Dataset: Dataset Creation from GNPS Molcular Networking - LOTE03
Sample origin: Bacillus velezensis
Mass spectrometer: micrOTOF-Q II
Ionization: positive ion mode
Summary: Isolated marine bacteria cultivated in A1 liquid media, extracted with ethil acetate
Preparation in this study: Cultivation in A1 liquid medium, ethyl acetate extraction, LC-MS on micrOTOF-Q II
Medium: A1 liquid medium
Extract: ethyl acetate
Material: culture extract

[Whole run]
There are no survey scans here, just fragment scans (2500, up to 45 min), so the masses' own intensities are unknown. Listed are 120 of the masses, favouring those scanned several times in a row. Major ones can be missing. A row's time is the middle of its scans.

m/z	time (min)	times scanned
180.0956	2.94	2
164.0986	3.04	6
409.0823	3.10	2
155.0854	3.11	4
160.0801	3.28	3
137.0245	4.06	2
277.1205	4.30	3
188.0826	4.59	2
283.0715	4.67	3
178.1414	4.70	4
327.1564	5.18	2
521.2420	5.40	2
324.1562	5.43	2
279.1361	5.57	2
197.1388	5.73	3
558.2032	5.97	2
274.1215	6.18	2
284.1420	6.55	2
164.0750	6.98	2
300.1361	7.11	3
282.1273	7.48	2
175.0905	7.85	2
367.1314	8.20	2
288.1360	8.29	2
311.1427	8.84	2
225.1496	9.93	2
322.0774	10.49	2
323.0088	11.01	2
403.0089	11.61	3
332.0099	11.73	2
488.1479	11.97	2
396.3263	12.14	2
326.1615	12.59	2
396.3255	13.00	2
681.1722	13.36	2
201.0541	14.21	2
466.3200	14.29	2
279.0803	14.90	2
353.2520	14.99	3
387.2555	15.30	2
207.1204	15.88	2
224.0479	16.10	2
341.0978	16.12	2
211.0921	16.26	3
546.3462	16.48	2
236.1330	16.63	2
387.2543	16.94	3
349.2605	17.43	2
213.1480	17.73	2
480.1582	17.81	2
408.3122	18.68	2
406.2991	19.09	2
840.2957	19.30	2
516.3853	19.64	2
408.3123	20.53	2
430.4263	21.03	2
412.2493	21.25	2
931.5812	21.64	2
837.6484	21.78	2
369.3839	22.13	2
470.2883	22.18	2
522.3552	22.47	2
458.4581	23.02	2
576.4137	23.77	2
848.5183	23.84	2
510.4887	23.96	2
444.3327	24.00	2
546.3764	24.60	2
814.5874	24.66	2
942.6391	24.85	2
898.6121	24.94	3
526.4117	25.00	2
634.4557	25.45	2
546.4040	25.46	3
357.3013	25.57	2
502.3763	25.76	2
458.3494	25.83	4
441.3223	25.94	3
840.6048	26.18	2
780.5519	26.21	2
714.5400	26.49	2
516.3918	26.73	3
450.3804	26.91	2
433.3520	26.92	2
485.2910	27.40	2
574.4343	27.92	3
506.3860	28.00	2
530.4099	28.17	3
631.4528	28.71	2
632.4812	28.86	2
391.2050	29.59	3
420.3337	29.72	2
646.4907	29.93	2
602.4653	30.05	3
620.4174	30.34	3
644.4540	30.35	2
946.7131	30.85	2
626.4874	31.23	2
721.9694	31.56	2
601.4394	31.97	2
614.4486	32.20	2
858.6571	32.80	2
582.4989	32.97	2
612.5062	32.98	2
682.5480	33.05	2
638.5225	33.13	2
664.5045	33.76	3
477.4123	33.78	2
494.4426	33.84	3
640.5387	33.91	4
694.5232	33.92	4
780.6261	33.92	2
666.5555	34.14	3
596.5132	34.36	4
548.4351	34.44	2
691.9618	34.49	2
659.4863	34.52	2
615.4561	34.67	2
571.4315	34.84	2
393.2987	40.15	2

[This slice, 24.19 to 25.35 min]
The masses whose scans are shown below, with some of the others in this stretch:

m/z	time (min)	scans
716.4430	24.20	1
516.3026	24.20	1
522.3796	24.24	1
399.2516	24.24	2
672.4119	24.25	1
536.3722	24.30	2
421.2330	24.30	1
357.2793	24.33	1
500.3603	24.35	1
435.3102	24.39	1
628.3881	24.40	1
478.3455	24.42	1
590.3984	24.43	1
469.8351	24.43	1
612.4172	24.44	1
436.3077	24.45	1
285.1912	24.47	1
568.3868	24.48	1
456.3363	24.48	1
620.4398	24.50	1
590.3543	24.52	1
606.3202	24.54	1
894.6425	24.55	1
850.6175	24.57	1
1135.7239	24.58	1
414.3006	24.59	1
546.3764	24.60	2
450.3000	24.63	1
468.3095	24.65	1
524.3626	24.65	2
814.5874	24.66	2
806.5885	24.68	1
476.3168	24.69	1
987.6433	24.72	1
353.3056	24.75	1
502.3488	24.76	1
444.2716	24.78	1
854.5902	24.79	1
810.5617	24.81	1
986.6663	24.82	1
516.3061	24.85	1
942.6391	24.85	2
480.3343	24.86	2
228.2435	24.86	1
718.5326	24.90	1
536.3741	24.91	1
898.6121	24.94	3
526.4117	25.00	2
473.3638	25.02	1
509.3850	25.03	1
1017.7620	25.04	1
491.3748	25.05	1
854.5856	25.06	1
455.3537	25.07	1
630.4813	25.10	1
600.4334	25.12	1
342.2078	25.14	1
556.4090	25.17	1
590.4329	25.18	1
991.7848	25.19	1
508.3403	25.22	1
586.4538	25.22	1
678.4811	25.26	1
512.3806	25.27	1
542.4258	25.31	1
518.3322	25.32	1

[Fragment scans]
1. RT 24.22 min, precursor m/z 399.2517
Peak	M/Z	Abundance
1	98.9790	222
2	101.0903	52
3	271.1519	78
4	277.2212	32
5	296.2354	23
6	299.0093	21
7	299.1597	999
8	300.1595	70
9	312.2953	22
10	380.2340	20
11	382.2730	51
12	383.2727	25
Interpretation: Ion formula C18H40O7P+; adduct and structure open. This scan alone may not settle the call.

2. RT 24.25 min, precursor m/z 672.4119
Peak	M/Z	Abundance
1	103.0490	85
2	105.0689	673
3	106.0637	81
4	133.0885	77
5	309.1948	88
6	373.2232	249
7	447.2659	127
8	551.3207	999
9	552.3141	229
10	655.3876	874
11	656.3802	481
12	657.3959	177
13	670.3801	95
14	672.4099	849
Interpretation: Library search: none. No confident formula.

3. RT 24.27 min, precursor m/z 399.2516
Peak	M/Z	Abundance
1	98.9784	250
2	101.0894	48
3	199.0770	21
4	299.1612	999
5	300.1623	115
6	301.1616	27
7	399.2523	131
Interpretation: Ion formula probably C18H40O7P+. Likely class: Organic phosphoric acids and derivatives.
Peak formulas, by exact mass: 399.2523 precursor; 299.1612 C12H28O6P+ (C6H12O lost)
Chance of each structure for C18H39O7P [M+H]+: Tri(butoxyethyl)phosphate, CCCCOC(C)OP(=O)(OC(C)OCCCC)OC(C)OCCCC 0.57; tris[1-(2-methylpropoxy)ethyl] phosphate, CC(C)COC(C)OP(=O)(OC(C)OCC(C)C)OC(C)OCC(C)C 0.04; not listed 0.39

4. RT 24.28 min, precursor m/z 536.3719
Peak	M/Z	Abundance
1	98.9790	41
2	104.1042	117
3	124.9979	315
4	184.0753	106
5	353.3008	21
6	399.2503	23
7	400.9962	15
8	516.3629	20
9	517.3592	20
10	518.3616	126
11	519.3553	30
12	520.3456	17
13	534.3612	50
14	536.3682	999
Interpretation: Ion formula C27H55NO7P+; adduct and structure open.

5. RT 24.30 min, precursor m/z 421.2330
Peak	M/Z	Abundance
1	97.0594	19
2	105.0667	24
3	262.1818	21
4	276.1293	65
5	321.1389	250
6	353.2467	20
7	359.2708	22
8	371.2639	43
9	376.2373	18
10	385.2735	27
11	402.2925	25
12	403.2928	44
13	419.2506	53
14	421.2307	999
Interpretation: Ion formula probably C18H39NaO7P+.

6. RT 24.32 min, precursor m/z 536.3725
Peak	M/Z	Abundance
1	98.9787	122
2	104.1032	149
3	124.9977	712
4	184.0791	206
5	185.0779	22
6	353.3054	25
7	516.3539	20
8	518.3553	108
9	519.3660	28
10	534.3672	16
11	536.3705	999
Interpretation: Ion formula C27H55NO7P+; adduct and structure open. Much of the strong signal is not assigned to this ion.

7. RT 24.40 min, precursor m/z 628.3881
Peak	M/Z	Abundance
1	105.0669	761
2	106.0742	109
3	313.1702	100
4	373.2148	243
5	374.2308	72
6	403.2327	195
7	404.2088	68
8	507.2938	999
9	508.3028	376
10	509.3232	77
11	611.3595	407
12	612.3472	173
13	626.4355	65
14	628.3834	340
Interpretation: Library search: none. No confident formula. Neutral losses: NH3 to 611.3595.

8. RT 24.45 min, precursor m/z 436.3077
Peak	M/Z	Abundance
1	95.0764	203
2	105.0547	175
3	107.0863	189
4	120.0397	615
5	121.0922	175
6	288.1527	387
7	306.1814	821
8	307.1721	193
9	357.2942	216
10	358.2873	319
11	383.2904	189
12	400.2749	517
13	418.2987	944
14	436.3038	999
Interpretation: Ion formula probably C25H42NO5+. Much of the strong signal is not assigned to this ion.

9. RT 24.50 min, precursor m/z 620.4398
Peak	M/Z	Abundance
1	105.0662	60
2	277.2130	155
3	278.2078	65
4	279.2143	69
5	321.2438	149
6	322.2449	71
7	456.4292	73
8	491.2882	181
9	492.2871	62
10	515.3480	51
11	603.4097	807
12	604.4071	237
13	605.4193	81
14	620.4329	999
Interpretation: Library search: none. No confident formula. Neutral losses: NH3 to 603.4097.

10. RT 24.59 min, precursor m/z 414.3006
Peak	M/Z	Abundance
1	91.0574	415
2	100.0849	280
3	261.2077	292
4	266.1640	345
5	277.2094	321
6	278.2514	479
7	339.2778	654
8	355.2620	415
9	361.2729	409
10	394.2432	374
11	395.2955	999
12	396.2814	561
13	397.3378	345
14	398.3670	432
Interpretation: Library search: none. No confident formula.

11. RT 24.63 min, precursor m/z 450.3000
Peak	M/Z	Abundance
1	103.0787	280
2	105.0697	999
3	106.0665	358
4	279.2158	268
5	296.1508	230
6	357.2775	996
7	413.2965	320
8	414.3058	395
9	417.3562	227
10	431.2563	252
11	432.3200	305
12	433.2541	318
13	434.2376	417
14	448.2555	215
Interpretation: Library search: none. No confident formula. Small ions: 106.0665 C7H8N+, 105.0697 C8H9+.

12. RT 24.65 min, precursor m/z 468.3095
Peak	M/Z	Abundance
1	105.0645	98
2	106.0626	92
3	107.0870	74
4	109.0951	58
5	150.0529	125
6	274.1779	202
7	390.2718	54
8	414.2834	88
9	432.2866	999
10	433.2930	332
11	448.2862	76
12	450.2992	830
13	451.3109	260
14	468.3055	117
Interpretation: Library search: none. No confident formula. Neutral losses: H2O to 450.2992, 2 H2O to 432.2866.

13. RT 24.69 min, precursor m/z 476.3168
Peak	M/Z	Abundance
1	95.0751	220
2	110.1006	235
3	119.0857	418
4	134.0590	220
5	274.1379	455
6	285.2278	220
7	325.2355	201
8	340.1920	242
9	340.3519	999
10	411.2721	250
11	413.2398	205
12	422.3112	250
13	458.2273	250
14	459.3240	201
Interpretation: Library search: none. No confident formula. Small ions: 119.0857 C9H11+.

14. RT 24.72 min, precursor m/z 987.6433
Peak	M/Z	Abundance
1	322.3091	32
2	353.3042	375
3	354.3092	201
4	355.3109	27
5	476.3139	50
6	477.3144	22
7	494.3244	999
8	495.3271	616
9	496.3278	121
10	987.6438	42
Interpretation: Ion formula probably C48H97N2O14P2+. Likely class: Glycerophospholipids.
Peak formulas, by exact mass: 987.6438 precursor; 353.3042 C22H41O3+

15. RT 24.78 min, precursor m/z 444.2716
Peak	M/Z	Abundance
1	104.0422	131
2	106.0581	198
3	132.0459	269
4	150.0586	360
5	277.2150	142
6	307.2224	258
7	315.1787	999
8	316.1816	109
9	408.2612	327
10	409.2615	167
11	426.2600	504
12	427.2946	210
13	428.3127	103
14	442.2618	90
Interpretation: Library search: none. No confident formula. Neutral losses: H2O to 426.2600.

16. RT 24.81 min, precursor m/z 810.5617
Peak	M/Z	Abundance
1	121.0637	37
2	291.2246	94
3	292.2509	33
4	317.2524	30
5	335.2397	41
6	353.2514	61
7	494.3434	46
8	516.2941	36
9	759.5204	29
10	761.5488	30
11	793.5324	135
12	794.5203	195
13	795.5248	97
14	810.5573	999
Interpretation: Ion formula probably C41H80NO14+. This scan alone may not settle the call.

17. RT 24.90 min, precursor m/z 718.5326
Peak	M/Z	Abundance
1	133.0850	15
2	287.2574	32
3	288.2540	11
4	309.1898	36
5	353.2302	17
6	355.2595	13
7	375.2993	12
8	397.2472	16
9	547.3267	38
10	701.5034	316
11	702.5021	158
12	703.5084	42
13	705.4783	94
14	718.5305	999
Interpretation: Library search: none. Tentative formulas, best first: C42H72NO8+ 0.20. Neutral losses: NH3 to 701.5034.

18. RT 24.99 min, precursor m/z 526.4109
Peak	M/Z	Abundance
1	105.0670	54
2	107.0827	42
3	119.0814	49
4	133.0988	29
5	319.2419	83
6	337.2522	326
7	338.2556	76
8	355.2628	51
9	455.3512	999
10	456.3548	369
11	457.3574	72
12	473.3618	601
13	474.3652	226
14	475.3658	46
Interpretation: Likely formula C30H52O6 ([M+NH4]+, ion C30H56NO6+). Likely class: Steroids and steroid derivatives.
Peak formulas, by exact mass: 473.3618 C30H49O4+ (2 H2O + NH3 lost); 455.3512 C30H47O3+

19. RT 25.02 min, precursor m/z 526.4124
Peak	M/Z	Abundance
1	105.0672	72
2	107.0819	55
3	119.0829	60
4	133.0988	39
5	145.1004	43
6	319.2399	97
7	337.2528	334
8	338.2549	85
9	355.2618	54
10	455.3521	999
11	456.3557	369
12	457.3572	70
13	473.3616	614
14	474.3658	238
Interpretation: Likely formula C30H52O6 ([M+NH4]+, ion C30H56NO6+). Likely class: Steroids and steroid derivatives.
Peak formulas, by exact mass: 473.3616 C30H49O4+ (2 H2O + NH3 lost); 455.3521 C30H47O3+; 145.1004 C11H13+

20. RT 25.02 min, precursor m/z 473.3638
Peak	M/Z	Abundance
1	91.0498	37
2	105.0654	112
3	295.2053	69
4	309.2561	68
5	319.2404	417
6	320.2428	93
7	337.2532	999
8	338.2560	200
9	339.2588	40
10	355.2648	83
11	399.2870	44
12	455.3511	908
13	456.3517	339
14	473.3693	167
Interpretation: Appears at about the same time as scan 18, and the two masses fit one molecule, C30H52O6, as [M+NH4]+ there and [M+H-2H2O]+ here. So this ion is probably C30H49O4+.

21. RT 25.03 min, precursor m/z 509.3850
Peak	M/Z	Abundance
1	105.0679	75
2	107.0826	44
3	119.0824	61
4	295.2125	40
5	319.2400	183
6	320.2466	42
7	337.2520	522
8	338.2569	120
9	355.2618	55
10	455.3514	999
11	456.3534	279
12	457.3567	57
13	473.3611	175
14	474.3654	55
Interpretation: Comes out with scan 18, and together they fit one molecule, C30H52O6, as [M+NH4]+ there and [M+H]+ here. So this ion is probably C30H53O6+.
Peak formulas, by exact mass: 473.3611 C30H49O4+ (2 H2O lost); 455.3514 C30H47O3+ (3 H2O lost); 295.2125 C14H31O6+
Chance of each structure for C30H52O6 [M+H]+: CCCCOCCOC(=O)CCC(C)C1CCC2C3C(O)CC4CC(O)CCC4(C)C3CC(O)C12C 0.18; CC(CCC(=O)O)C1CCC2C3C(O)CC4CC(O)CC(C(C)OC(C)(C)C)C4(C)C3CC(O)C12C 0.03; not listed 0.79

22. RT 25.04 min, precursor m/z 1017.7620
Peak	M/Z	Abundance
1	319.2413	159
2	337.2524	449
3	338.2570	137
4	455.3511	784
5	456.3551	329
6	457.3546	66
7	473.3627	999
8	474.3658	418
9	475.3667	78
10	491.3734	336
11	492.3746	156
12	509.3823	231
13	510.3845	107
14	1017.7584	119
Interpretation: Appears at about the same time as scan 18, and together they fit one molecule, C30H52O6, as [M+NH4]+ there and [2M+H]+ here. That would make the ion C60H105O12+.
Peak formulas, by exact mass: 1017.7584 precursor; 491.3734 C30H51O5+; 473.3627 C30H49O4+; 455.3511 C30H47O3+; 337.2524 C24H33O+; 319.2413 C24H31+

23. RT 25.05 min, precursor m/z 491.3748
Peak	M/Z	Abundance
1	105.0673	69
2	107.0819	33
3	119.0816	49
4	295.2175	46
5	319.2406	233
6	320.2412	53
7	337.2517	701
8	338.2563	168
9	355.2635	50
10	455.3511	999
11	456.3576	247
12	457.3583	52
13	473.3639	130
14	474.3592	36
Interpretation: Appears at about the same time as scan 18, and the two masses fit one molecule, C30H52O6, as [M+NH4]+ there and [M+H-H2O]+ here. So this ion is probably C30H51O5+.
Peak formulas, by exact mass: 473.3639 C30H49O4+ (H2O lost); 456.3576 C30H48O3+•; 455.3511 C30H47O3+ (2 H2O lost)

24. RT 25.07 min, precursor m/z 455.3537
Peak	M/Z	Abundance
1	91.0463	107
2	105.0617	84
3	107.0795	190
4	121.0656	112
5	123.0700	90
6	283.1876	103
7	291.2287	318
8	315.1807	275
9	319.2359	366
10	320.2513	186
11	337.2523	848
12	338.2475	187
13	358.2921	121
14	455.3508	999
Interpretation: Ion formula C30H47O3+; adduct and structure open.

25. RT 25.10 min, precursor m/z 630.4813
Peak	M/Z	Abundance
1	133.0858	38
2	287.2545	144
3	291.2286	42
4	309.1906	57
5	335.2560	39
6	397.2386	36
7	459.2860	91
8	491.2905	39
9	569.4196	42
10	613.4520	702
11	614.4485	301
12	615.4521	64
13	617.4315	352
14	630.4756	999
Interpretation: Ion formula probably C31H68NO11+.
Peak formulas, by exact mass: 630.4756 precursor; 614.4485 C30H64NO11+ (CH4 lost); 613.4520 C31H65O11+ (NH3 lost); 335.2560 C21H35O3+; 309.1906 C14H29O7+; 133.0858 C6H13O3+

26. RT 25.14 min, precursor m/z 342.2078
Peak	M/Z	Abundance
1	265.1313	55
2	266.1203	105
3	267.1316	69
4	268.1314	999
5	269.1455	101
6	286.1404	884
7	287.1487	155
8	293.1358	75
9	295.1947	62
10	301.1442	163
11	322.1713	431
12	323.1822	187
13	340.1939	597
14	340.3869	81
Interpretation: Ion formula probably C21H28NO3+.

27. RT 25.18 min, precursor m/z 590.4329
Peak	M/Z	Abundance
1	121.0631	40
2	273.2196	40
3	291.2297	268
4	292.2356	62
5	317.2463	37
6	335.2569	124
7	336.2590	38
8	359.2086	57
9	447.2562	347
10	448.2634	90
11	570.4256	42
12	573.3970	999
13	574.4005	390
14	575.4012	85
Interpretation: Ion formula probably C31H60NO9+.
Peak formulas, by exact mass: 573.3970 C31H57O9+ (NH3 lost); 447.2562 C22H39O9+ (C9H21N lost); 359.2086 C18H31O7+
Chance of each structure for C31H56O9 [M+NH4]+: CCCCCCCCCc1ccc(OCCOCCOCCOCCOCCOCCOCCOCCO)cc1 0.13; CCCCCCC(C)(C)c1ccc(OCCOCCOCCOCCOCCOCCOCCOCCO)cc1 0.07; not listed 0.80

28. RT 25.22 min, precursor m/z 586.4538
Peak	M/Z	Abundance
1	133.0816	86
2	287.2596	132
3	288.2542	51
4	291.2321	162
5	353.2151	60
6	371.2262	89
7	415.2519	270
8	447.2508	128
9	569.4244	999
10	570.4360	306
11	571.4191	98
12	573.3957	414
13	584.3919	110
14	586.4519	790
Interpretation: Likely formula C29H60O10 ([M+NH4]+, ion C29H64NO10+). Likely class: Organooxygen compounds.
Peak formulas, by exact mass: 586.4519 precursor; 569.4244 C29H61O10+ (NH3 lost); 415.2519 C18H39O10+ (C11H25N lost); 371.2262 C16H35O9+; 291.2321 C19H31O2+; 288.2542 C16H34NO3+; 287.2596 C17H35O3+
Chance of each structure for C29H60O10 [M+NH4]+: CCCCCCCCCCCOCCOCCOCCOCCOCCOCCOCCOCCOCCO 0.49; not listed 0.51

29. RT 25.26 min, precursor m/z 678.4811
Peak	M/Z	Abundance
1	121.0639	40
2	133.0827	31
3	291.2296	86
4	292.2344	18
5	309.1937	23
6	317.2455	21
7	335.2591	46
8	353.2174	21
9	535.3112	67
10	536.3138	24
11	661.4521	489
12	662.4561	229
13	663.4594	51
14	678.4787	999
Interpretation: Likely formula C35H64O11 ([M+NH4]+, ion C35H68NO11+).
Peak formulas, by exact mass: 678.4787 precursor; 661.4521 C35H65O11+ (NH3 lost); 535.3112 C26H47O11+ (C9H21N lost); 353.2174 C16H33O8+; 335.2591 C21H35O3+; 317.2455 C21H33O2+; 121.0639 C8H9O+
Chance of each structure for C35H64O11 [M+NH4]+: CCCCCCCCCc1ccc(OCCOCCOCCOCCOCCOCCOCCOCCOCCOCCO)cc1 0.49; CC(C)CCCCCCc1ccc(OCCOCCOCCOCCOCCOCCOCCOCCOCCOCCO)cc1 0.04; CCCCCCCCCc1ccccc1OCCOCCOCCOCCOCCOCCOCCOCCOCCOCCO 0.04; CC(C)C(C)CC(C)(C)c1ccc(OCCOCCOCCOCCOCCOCCOCCOCCOCCOCCO)cc1 0.04; CCCCCCC(C)(C)c1ccc(OCCOCCOCCOCCOCCOCCOCCOCCOCCOCCO)cc1 0.04; not listed 0.35

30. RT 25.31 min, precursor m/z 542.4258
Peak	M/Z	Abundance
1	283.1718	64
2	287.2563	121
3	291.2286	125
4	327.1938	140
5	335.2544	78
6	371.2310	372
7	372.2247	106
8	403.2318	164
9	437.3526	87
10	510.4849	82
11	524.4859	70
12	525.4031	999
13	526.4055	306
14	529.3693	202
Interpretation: Ion formula probably C27H60NO9+. This scan alone may not settle the call.

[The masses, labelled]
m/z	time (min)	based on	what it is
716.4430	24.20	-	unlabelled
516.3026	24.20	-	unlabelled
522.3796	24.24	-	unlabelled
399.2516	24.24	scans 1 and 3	probably C18H40O7P+
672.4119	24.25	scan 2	unlabelled
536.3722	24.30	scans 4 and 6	probably C27H55NO7P+
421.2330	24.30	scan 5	tentatively C18H39NaO7P+
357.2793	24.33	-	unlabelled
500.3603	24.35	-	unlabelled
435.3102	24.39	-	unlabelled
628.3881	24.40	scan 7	unlabelled
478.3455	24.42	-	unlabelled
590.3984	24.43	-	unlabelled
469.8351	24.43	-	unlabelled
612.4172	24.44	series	probably an ethoxylated polymer, in a series 44.026 Da apart in neutral mass
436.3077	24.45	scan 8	tentatively C25H42NO5+ (the spectrum may be mixed), in a PEG-type series, so probably a contaminant
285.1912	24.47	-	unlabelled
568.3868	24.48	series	probably an ethoxylated polymer, in a series 44.026 Da apart in neutral mass
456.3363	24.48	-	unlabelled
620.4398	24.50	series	probably an ethoxylated polymer, in a series 44.026 Da apart in neutral mass
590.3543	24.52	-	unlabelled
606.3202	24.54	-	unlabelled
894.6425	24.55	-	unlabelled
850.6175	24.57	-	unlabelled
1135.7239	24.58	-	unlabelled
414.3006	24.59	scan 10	unlabelled
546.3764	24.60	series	probably an ethoxylated polymer, in a series 44.026 Da apart in neutral mass
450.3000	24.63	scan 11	unlabelled
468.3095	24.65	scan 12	unlabelled
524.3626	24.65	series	probably an ethoxylated polymer, in a series 44.026 Da apart in neutral mass
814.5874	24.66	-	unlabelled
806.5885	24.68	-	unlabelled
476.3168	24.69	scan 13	unlabelled
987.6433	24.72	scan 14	tentatively C48H97N2O14P2+
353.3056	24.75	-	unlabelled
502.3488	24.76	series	probably an ethoxylated polymer, in a series 44.026 Da apart in neutral mass
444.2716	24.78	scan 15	unlabelled
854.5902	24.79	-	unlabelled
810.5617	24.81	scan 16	tentatively C41H80NO14+
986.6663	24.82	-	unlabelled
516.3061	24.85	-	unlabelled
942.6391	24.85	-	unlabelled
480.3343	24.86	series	probably an ethoxylated polymer, in a series 44.026 Da apart in neutral mass
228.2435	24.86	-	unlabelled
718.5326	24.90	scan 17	unlabelled
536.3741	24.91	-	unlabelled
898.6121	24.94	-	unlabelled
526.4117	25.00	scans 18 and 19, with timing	probably [M+NH4]+ of the molecule that gives 509.3850 (C30H52O6)
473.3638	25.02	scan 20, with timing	probably [M+H-2H2O]+ of the molecule that gives 509.3850 (C30H52O6)
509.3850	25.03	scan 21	probably C30H52O6 [M+H]+
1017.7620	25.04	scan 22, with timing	probably [2M+H]+ of the molecule that gives 509.3850 (C30H52O6)
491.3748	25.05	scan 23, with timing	probably [M+H-H2O]+ of the molecule that gives 509.3850 (C30H52O6)
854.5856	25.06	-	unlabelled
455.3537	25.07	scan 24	probably C30H47O3+
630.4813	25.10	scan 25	tentatively C31H68NO11+
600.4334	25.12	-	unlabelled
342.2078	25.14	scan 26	tentatively C21H28NO3+
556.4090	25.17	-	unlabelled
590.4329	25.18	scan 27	tentatively C31H60NO9+
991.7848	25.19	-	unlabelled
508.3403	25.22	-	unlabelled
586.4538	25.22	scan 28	probably C29H60O10 [M+NH4]+
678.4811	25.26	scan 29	probably C35H64O11 [M+NH4]+
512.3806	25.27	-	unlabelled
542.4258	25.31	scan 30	tentatively C27H60NO9+
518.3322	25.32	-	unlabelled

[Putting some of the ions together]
- At 25.03 min, 5 masses probably come from one molecule, C30H52O6: 509.3850 [M+H]+, 526.4117 [M+NH4]+, 491.3748 [M+H-H2O]+, 473.3638 [M+H-2H2O]+ and 1017.7620 [2M+H]+.